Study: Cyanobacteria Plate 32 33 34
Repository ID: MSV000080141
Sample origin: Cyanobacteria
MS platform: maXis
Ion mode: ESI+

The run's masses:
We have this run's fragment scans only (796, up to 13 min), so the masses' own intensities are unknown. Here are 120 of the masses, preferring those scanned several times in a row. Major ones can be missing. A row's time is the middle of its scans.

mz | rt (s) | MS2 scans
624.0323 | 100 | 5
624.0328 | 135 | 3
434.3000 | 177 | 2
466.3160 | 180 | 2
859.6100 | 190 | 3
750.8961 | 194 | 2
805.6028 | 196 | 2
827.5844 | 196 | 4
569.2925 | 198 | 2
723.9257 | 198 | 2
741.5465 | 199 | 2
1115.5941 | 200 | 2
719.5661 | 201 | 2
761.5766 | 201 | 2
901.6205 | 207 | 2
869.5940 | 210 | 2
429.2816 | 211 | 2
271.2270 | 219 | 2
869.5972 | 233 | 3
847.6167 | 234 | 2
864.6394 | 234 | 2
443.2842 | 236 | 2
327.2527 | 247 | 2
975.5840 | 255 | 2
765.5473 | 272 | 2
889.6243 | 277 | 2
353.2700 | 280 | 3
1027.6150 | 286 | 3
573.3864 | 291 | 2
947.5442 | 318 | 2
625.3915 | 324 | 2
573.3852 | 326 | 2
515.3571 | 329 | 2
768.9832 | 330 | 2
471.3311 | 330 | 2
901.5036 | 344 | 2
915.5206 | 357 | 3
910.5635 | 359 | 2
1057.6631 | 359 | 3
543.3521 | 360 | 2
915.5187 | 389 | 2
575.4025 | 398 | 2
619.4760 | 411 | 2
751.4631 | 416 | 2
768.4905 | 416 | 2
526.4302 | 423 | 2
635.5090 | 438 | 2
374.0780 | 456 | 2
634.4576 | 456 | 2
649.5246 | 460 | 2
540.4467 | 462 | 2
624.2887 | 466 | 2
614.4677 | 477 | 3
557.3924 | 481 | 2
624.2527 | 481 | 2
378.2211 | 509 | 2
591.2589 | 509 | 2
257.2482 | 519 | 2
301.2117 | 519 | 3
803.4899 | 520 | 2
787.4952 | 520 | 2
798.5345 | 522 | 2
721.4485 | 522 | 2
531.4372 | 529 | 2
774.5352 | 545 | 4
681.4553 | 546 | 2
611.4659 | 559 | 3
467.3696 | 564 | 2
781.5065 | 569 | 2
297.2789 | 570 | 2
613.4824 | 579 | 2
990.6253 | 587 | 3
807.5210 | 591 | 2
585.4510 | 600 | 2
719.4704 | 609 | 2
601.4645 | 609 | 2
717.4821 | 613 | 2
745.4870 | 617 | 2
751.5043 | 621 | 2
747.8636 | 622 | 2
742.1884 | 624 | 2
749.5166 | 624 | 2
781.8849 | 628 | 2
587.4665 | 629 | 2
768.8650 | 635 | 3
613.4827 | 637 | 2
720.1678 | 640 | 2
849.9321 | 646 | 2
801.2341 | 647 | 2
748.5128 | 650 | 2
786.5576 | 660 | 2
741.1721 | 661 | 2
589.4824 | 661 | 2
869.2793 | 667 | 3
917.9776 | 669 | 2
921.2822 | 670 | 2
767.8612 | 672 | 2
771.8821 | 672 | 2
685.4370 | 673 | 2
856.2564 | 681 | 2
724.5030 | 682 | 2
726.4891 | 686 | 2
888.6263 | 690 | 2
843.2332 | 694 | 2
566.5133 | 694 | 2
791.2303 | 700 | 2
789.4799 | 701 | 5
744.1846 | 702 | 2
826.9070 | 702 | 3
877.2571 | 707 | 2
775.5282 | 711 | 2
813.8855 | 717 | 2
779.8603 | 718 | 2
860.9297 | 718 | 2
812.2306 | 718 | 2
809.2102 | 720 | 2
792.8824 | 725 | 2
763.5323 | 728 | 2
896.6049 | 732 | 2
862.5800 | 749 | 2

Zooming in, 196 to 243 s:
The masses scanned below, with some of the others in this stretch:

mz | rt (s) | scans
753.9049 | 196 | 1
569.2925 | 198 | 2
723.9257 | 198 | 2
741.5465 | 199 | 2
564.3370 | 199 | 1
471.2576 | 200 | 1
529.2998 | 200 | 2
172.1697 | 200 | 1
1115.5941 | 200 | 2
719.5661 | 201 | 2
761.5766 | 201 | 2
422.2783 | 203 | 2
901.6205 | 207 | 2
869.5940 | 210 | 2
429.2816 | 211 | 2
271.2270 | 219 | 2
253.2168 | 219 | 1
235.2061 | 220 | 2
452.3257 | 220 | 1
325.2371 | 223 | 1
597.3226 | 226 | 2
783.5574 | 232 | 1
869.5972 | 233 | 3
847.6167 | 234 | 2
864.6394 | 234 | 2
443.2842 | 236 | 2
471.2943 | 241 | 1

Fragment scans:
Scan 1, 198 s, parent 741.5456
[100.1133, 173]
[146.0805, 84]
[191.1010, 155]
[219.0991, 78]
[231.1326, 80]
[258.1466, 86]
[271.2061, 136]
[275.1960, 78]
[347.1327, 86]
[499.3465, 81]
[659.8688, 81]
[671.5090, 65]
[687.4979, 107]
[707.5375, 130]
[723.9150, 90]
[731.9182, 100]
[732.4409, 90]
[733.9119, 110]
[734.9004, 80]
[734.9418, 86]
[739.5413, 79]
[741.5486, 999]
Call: Ion formula probably C44H74ClN4O3+. A better scan would help confirm this.

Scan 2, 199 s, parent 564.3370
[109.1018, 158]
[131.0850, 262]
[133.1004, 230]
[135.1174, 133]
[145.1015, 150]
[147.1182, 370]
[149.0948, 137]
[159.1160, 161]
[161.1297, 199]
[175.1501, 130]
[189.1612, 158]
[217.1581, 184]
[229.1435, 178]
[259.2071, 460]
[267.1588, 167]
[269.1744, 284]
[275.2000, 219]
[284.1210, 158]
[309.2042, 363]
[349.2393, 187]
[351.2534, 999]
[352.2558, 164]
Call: Likely formula C27H46O11 ([M+NH4]+, ion C27H50NO11+). Confidence 0.94.
Peaks: 109.1018 = C8H13+ | 131.0850 = C10H11+ | 133.1004 = C10H13+ | 135.1174 = C10H15+ | 145.1015 = C11H13+ | 159.1160 = C12H15+ | 217.1581 = C15H21O+ | 229.1435 = C12H21O4+ | 259.2071 = C18H27O+ | 267.1588 = C15H23O4+ | 269.1744 = C15H25O4+ | 275.2000 = C18H27O2+ | 284.1210 = C21H16O+• | 309.2042 = C18H29O4+ | 351.2534 = C21H35O4+

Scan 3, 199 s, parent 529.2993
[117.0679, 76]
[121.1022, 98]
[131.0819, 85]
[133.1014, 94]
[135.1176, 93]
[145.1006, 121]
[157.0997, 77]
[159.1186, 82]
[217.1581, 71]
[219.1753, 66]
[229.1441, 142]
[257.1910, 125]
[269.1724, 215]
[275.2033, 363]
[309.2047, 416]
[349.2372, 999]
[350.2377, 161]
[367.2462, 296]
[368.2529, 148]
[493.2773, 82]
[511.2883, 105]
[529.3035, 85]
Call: Likely formula C27H44O10 ([M+H]+, ion C27H45O10+). Confidence 0.75.
Peaks: 133.1014 = C10H13+ | 135.1176 = C10H15+ | 145.1006 = C11H13+ | 217.1581 = C15H21O+ | 219.1753 = C15H23O+ | 229.1441 = C12H21O4+ | 257.1910 = C18H25O+ | 309.2047 = C18H29O4+ | 349.2372 = C21H33O4+ | 367.2462 = C21H35O5+ | 493.2773 = C27H41O8+ loss of 2 H2O | 511.2883 = C27H43O9+ loss of H2O | 529.3035 = precursor

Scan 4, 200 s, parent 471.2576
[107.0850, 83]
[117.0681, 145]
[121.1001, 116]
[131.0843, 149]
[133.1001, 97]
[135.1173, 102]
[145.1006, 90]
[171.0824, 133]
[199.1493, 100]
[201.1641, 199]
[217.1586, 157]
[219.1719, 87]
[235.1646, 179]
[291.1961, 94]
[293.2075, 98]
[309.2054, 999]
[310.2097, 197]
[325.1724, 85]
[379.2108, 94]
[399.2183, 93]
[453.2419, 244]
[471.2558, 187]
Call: Ion formula probably C20H35N6O7+. The call may need more than this one scan. Confidence 0.56.
Peaks: 107.0850 = C8H11+ | 121.1001 = C9H13+ | 133.1001 = C10H13+ | 135.1173 = C10H15+ | 145.1006 = C11H13+ | 199.1493 = C15H19+ | 201.1641 = C15H21+ | 217.1586 = C15H21O+ | 235.1646 = C10H23N2O4+ | 325.1724 = C11H25N4O7+ | 471.2558 = precursor

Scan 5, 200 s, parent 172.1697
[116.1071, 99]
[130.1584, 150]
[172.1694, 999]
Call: Likely formula C10H21NO ([M+H]+, ion C10H22NO+). Confidence 1.00.
Ranked candidates for C10H21NO [M+H]+: N,N-Dibutylacetamide, CCCCN(CCCC)C(C)=O, p=0.38 | other, p=0.62
Peaks: 116.1071 = C6H14NO+ loss of C4H8 | 130.1584 = C8H20N+ loss of C2H2O | 172.1694 = precursor

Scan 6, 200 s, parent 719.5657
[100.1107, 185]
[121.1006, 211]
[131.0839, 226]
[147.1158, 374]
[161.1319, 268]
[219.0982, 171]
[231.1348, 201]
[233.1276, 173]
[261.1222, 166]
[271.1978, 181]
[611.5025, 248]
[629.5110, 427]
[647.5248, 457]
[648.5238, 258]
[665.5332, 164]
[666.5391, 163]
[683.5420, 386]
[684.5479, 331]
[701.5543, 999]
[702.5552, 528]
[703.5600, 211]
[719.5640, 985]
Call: Precursor loses H2O to 701.5543, 2 H2O to 683.5420, 3 H2O to 665.5332. Small ions: 161.1319 C12H17+, 121.1006 C9H13+. No formula scored well. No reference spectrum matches.

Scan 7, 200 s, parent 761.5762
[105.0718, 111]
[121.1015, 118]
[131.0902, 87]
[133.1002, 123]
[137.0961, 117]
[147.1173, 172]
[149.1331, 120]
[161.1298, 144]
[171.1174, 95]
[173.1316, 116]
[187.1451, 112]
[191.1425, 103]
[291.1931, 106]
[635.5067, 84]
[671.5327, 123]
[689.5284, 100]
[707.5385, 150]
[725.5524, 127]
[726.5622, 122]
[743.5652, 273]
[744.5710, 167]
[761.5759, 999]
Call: Likely formula C42H80O11 ([M+H]+, ion C42H81O11+). Confidence 0.74.
Ranked candidates for C42H80O11 [M+H]+: Caylobolide B, CCCCC(C)C1CC(O)CCCC(O)CC(O)CC(O)CCCC(O)CCCC(O)CCCC(O)CCCC(O)CC(O)CCCC(C)=CC(=O)O1, p=0.12 | other, p=0.88
Peaks: 121.1015 = C9H13+ | 133.1002 = C10H13+ | 137.0961 = C9H13O+ | 147.1173 = C11H15+ | 149.1331 = C11H17+ | 171.1174 = C13H15+ | 173.1316 = C13H17+ | 191.1425 = C13H19O+ | 635.5067 = C35H71O9+ | 725.5524 = C42H77O9+ loss of 2 H2O | 726.5622 = C42H78O9+• | 743.5652 = C42H79O10+ loss of H2O | 761.5759 = precursor

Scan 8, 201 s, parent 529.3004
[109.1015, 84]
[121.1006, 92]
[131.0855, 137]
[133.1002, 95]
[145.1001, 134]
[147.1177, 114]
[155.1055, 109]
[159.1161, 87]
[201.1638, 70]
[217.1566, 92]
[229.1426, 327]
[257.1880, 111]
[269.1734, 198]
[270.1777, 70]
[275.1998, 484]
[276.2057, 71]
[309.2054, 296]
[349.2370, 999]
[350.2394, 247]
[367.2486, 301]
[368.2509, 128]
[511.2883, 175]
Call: Likely formula C27H44O10 ([M+H]+, ion C27H45O10+). Confidence 0.74.
Peaks: 109.1015 = C8H13+ | 121.1006 = C9H13+ | 131.0855 = C10H11+ | 133.1002 = C10H13+ | 145.1001 = C11H13+ | 147.1177 = C11H15+ | 155.1055 = C9H15O2+ | 159.1161 = C12H15+ | 201.1638 = C15H21+ | 229.1426 = C12H21O4+ | 257.1880 = C18H25O+ | 269.1734 = C15H25O4+ | 275.1998 = C18H27O2+ | 309.2054 = C18H29O4+ | 349.2370 = C21H33O4+ | 367.2486 = C21H35O5+ | 511.2883 = C27H43O9+ loss of H2O

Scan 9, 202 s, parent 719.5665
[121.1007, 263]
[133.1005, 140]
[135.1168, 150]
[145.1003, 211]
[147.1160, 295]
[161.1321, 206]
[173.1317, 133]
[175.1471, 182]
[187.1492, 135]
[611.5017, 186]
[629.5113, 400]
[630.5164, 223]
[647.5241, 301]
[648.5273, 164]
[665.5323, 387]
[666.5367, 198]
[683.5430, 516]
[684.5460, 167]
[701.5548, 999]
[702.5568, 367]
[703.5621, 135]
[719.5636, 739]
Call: Precursor loses H2O to 701.5548, 2 H2O to 683.5430, 3 H2O to 665.5323. Small ions: 161.1321 C12H17+, 135.1168 C10H15+, 133.1005 C10H13+, 121.1007 C9H13+. Formula candidates: C47H75O5+ 0.42. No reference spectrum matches.

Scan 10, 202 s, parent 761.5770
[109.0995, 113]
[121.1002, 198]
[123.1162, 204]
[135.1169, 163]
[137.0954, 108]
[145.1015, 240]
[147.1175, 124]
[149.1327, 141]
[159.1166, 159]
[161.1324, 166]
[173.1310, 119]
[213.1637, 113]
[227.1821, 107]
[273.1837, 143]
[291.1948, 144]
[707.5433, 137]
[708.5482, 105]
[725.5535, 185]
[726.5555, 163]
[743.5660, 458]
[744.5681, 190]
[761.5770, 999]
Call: Likely formula C42H80O11 ([M+H]+, ion C42H81O11+). Confidence 0.75.
Ranked candidates for C42H80O11 [M+H]+: Caylobolide B, CCCCC(C)C1CC(O)CCCC(O)CC(O)CC(O)CCCC(O)CCCC(O)CCCC(O)CCCC(O)CC(O)CCCC(C)=CC(=O)O1, p=0.12 | other, p=0.88
Peaks: 121.1002 = C9H13+ | 123.1162 = C9H15+ | 135.1169 = C10H15+ | 137.0954 = C9H13O+ | 145.1015 = C11H13+ | 147.1175 = C11H15+ | 149.1327 = C11H17+ | 159.1166 = C12H15+ | 161.1324 = C12H17+ | 213.1637 = C16H21+ | 273.1837 = C18H25O2+ | 291.1948 = C18H27O3+ | 707.5433 = C42H75O8+ loss of 3 H2O | 708.5482 = C42H76O8+• | 725.5535 = C42H77O9+ loss of 2 H2O | 743.5660 = C42H79O10+ loss of H2O | 761.5770 = precursor

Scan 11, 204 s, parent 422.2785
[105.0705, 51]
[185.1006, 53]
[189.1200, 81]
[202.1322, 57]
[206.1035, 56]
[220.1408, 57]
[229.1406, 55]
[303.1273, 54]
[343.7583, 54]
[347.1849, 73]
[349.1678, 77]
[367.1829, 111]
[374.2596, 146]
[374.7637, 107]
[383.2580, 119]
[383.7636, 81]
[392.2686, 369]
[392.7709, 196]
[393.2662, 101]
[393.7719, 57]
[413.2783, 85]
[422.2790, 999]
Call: Precursor loses CH2O to 392.2686. Small ions: 105.0705 C8H9+. No formula scored well. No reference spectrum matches.

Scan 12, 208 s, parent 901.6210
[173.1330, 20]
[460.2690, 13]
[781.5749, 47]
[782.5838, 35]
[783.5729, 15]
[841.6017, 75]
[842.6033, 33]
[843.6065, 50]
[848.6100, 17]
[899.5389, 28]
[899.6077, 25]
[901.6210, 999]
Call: Precursor loses C2H4O2 to 841.6017. Small ions: 173.1330 C13H17+. No formula scored well. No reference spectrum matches.

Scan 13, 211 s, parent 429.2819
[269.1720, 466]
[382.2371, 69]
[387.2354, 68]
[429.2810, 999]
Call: Likely formula C21H42O7 ([M+Na]+, ion C21H42NaO7+). This ion alone may not settle the call. Confidence 0.80.
Peaks: 269.1720 = C13H26NaO4+ | 387.2354 = C18H36NaO7+ loss of C3H6 | 429.2810 = precursor

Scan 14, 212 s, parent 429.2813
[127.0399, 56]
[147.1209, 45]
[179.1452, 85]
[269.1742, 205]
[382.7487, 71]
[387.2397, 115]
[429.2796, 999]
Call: Ion formula probably C21H42NaO7+. This ion alone may not settle the call.

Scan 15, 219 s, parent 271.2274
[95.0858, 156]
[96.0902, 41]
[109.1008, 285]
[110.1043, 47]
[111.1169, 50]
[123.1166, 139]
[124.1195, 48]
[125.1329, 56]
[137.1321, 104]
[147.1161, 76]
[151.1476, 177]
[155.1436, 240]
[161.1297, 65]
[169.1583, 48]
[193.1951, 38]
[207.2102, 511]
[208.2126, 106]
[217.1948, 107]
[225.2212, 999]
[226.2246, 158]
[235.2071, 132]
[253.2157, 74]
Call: Ion formula C16H31O3+; adduct and structure open. Confidence 1.00.
Peaks: 95.0858 = C7H11+ | 109.1008 = C8H13+ | 111.1169 = C8H15+ | 123.1166 = C9H15+ | 125.1329 = C9H17+ | 137.1321 = C10H17+ | 147.1161 = C11H15+ | 151.1476 = C11H19+ | 155.1436 = C10H19O+ | 169.1583 = C11H21O+ | 207.2102 = C15H27+ loss of CH2O2 + H2O | 217.1948 = C16H25+ loss of 3 H2O | 225.2212 = C15H29O+ loss of CH2O2 | 235.2071 = C16H27O+ loss of 2 H2O | 253.2157 = C16H29O2+ loss of H2O

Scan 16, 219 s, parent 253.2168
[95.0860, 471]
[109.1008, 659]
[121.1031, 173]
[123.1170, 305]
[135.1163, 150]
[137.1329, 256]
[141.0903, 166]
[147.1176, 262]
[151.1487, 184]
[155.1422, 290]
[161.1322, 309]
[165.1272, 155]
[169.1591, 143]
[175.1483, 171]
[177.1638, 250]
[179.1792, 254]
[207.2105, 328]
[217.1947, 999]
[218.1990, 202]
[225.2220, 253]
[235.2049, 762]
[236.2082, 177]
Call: Ion formula C16H29O2+; adduct and structure open. Confidence 1.00.
Peaks: 95.0860 = C7H11+ | 109.1008 = C8H13+ | 123.1170 = C9H15+ | 135.1163 = C10H15+ | 137.1329 = C10H17+ | 141.0903 = C8H13O2+ | 151.1487 = C11H19+ | 155.1422 = C10H19O+ loss of C6H10O | 165.1272 = C11H17O+ loss of C5H12O | 169.1591 = C11H21O+ loss of C5H8O | 175.1483 = C13H19+ | 177.1638 = C13H21+ loss of C3H8O2 | 179.1792 = C13H23+ loss of C3H6O2 | 207.2105 = C15H27+ loss of CH2O2 | 217.1947 = C16H25+ loss of 2 H2O | 225.2220 = C15H29O+ loss of CO | 235.2049 = C16H27O+ loss of H2O

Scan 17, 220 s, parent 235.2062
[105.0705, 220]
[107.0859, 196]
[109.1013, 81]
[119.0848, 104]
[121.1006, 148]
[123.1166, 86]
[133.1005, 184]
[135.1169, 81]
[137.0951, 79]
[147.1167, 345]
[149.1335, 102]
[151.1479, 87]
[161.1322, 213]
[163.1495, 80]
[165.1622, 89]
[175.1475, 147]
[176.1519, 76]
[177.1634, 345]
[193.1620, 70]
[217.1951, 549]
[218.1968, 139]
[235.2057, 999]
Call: Ion formula C16H27O+; adduct and structure open. Confidence 0.99.
Peaks: 105.0705 = C8H9+ | 107.0859 = C8H11+ | 109.1013 = C8H13+ | 119.0848 = C9H11+ | 121.1006 = C9H13+ | 123.1166 = C9H15+ | 133.1005 = C10H13+ | 135.1169 = C10H15+ | 137.0951 = C9H13O+ loss of C7H14 | 147.1167 = C11H15+ loss of C5H12O | 149.1335 = C11H17+ loss of C5H10O | 151.1479 = C11H19+ loss of C5H8O | 161.1322 = C12H17+ loss of C4H10O | 175.1475 = C13H19+ loss of C3H8O | 177.1634 = C13H21+ loss of C3H6O | 217.1951 = C16H25+ loss of H2O | 235.2057 = precursor

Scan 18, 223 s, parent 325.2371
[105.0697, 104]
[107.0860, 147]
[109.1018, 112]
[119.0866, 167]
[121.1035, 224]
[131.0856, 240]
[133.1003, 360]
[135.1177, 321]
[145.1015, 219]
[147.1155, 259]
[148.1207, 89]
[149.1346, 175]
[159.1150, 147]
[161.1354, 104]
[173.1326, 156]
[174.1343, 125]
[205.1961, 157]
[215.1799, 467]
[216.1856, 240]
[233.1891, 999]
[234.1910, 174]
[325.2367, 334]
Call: Likely the lipid MG 16:3 (C19H32O4, [M+H]+). Confidence 0.84.
Peaks: 105.0697 = C8H9+ | 107.0860 = C8H11+ | 109.1018 = C8H13+ | 131.0856 = C10H11+ | 133.1003 = C10H13+ | 135.1177 = C10H15+ | 145.1015 = C11H13+ | 173.1326 = C13H17+ | 205.1961 = C15H25+ | 215.1799 = C16H23+ | 233.1891 = C16H25O+ loss of C3H8O3 | 325.2367 = precursor

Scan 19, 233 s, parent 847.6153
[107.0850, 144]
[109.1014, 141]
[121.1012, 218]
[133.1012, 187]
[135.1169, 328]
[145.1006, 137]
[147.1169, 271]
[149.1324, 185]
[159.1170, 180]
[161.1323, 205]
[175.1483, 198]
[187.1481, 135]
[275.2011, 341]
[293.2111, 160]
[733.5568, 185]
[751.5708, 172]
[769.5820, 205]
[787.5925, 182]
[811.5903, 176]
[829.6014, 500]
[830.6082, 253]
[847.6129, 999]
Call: Ion formula probably C46H87O13+. Confidence 0.79.
Peaks: 107.0850 = C8H11+ | 109.1014 = C8H13+ | 121.1012 = C9H13+ | 133.1012 = C10H13+ | 135.1169 = C10H15+ | 145.1006 = C11H13+ | 147.1169 = C11H15+ | 149.1324 = C11H17+ | 159.1170 = C12H15+ | 161.1323 = C12H17+ | 175.1483 = C13H19+ | 187.1481 = C14H19+ | 275.2011 = C18H27O2+ | 293.2111 = C18H29O3+ | 733.5568 = C44H77O8+ | 751.5708 = C44H79O9+ | 769.5820 = C44H81O10+ loss of C2H6O3 | 787.5925 = C44H83O11+ loss of C2H4O2 | 811.5903 = C46H83O11+ loss of 2 H2O | 829.6014 = C46H85O12+ loss of H2O | 830.6082 = C46H86O12+• | 847.6129 = precursor

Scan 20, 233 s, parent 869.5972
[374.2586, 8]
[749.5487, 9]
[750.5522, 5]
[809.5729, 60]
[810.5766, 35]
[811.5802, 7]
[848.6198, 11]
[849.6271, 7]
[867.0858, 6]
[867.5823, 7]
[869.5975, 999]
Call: Ion formula probably C46H86NaO13+. Confidence 0.57.
Peaks: 749.5487 = C42H78NaO9+ | 809.5729 = C44H82NaO11+ loss of C2H4O2 | 869.5975 = precursor

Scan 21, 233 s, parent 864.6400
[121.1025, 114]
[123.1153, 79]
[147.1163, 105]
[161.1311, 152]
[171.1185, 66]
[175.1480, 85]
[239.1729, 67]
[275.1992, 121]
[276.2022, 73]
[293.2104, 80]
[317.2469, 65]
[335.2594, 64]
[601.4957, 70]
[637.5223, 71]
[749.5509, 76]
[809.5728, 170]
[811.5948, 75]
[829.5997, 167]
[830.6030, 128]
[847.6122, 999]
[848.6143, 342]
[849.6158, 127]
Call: Ion formula probably C46H90NO13+. Confidence 0.51.
Peaks: 147.1163 = C11H15+ | 175.1480 = C13H19+ | 275.1992 = C18H27O2+ | 293.2104 = C18H29O3+ | 317.2469 = C21H33O2+ | 335.2594 = C21H35O3+ | 637.5223 = C35H73O9+ | 749.5509 = C44H77O9+ | 811.5948 = C46H83O11+ loss of 2 H2O + NH3 | 829.5997 = C46H85O12+ loss of H2O + NH3 | 830.6030 = C45H84NO12+ | 847.6122 = C46H87O13+ loss of NH3

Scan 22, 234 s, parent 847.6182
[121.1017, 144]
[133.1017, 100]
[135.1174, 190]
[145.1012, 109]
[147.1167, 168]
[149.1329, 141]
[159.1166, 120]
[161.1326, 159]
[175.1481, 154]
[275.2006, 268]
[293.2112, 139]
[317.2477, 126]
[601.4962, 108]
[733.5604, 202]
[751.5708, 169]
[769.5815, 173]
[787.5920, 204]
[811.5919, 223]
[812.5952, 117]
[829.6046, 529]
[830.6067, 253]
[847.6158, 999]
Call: Ion formula probably C46H87O13+. Confidence 0.79.
Peaks: 121.1017 = C9H13+ | 133.1017 = C10H13+ | 135.1174 = C10H15+ | 145.1012 = C11H13+ | 147.1167 = C11H15+ | 149.1329 = C11H17+ | 159.1166 = C12H15+ | 161.1326 = C12H17+ | 175.1481 = C13H19+ | 275.2006 = C18H27O2+ | 293.2112 = C18H29O3+ | 317.2477 = C21H33O2+ | 733.5604 = C44H77O8+ | 751.5708 = C44H79O9+ | 769.5815 = C44H81O10+ loss of C2H6O3 | 787.5920 = C44H83O11+ loss of C2H4O2 | 811.5919 = C46H83O11+ loss of 2 H2O | 812.5952 = C46H84O11+• | 829.6046 = C46H85O12+ loss of H2O | 847.6158 = precursor

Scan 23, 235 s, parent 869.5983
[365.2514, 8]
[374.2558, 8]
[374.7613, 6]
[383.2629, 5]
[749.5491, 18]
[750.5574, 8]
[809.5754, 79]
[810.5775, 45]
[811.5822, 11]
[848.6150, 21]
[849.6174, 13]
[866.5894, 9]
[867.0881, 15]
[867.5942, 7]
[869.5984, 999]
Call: Ion formula probably C46H86NaO13+. Confidence 0.57.
Peaks: 365.2514 = C18H37O7+ | 383.2629 = C18H39O8+ | 749.5491 = C42H78NaO9+ | 809.5754 = C44H82NaO11+ loss of C2H4O2

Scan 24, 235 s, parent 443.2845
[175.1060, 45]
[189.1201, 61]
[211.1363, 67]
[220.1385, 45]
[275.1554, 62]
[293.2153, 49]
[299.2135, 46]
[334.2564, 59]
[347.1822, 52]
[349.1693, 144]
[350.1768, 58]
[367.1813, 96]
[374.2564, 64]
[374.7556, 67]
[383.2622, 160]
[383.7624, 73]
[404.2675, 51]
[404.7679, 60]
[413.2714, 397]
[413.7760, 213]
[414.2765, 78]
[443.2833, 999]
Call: Precursor loses CH2O to 413.2714, C2H4O2 to 383.2622. No formula scored well. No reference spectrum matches.

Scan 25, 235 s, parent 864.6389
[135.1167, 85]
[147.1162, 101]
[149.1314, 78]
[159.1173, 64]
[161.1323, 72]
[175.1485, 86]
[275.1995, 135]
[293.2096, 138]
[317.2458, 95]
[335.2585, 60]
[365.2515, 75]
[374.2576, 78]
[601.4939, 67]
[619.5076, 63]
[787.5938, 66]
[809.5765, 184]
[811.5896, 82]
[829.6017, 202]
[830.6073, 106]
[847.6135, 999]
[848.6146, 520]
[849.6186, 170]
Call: Ion formula probably C46H90NO13+. Confidence 0.51.
Peaks: 135.1167 = C10H15+ | 147.1162 = C11H15+ | 149.1314 = C11H17+ | 159.1173 = C12H15+ | 161.1323 = C12H17+ | 175.1485 = C13H19+ | 275.1995 = C18H27O2+ | 293.2096 = C18H29O3+ | 317.2458 = C21H33O2+ | 335.2585 = C21H35O3+ | 365.2515 = C18H37O7+ | 787.5938 = C44H83O11+ loss of C2H7NO2 | 811.5896 = C46H83O11+ loss of 2 H2O + NH3 | 829.6017 = C46H85O12+ loss of H2O + NH3 | 830.6073 = C46H86O12+• | 847.6135 = C46H87O13+ loss of NH3 | 848.6146 = C45H86NO13+ loss of CH4

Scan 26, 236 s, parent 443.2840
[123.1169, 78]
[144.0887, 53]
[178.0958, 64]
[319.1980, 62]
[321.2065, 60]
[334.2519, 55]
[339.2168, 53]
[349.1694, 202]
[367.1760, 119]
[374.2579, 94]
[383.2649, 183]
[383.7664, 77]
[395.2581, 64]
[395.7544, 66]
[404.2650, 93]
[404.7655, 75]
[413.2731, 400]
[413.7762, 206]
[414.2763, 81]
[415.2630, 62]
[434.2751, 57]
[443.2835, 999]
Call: Precursor loses CH2O to 413.2731. Small ions: 123.1169 C9H15+. No formula scored well. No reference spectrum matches.

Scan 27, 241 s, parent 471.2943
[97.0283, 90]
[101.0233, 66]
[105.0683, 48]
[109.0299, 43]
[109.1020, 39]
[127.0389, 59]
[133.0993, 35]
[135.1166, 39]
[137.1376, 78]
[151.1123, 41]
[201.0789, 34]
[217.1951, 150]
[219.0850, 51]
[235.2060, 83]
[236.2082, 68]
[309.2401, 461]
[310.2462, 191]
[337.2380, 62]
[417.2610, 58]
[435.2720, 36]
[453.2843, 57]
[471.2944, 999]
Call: Ion formula probably C25H43O8+. Confidence 0.68.
Peaks: 97.0283 = C5H5O2+ | 101.0233 = C4H5O3+ | 109.1020 = C8H13+ | 127.0389 = C6H7O3+ | 135.1166 = C10H15+ | 151.1123 = C10H15O+ | 217.1951 = C16H25+ | 219.0850 = C9H15O6+ | 235.2060 = C16H27O+ | 309.2401 = C19H33O3+ | 337.2380 = C20H33O4+ | 417.2610 = C25H37O5+ loss of 3 H2O | 435.2720 = C25H39O6+ loss of 2 H2O | 453.2843 = C25H41O7+ loss of H2O | 471.2944 = precursor

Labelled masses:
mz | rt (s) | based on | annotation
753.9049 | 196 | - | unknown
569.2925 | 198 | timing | probably [M+Na]+ of the molecule that gives 564.3370 (C27H46O11)
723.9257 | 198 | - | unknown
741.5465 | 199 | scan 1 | tentatively C44H74ClN4O3+
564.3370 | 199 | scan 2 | probably C27H46O11 [M+NH4]+
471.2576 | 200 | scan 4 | tentatively C20H35N6O7+
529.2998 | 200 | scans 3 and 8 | probably C27H44O10 [M+H]+
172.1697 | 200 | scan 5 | probably C10H21NO [M+H]+
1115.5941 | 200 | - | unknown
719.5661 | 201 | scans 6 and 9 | unknown
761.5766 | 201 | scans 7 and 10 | probably C42H80O11 [M+H]+
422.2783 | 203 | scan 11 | unknown
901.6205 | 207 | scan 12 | unknown
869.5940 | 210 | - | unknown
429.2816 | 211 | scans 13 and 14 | probably C21H42O7 [M+Na]+
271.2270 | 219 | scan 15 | C16H31O3+
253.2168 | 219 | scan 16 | C16H29O2+
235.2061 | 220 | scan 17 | C16H27O+
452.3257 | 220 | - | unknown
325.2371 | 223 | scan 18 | likely MG 16:3, C19H32O4 [M+H]+
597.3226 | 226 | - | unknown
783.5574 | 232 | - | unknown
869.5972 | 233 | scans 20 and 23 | tentatively C46H86NaO13+
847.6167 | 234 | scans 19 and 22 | tentatively C46H87O13+
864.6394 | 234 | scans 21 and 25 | tentatively C46H90NO13+
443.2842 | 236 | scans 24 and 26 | unknown
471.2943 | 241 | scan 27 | tentatively C25H43O8+

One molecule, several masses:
- At 199 s, 2 masses probably come from one molecule, C27H46O11: 564.3370 [M+NH4]+ and 569.2925 [M+Na]+.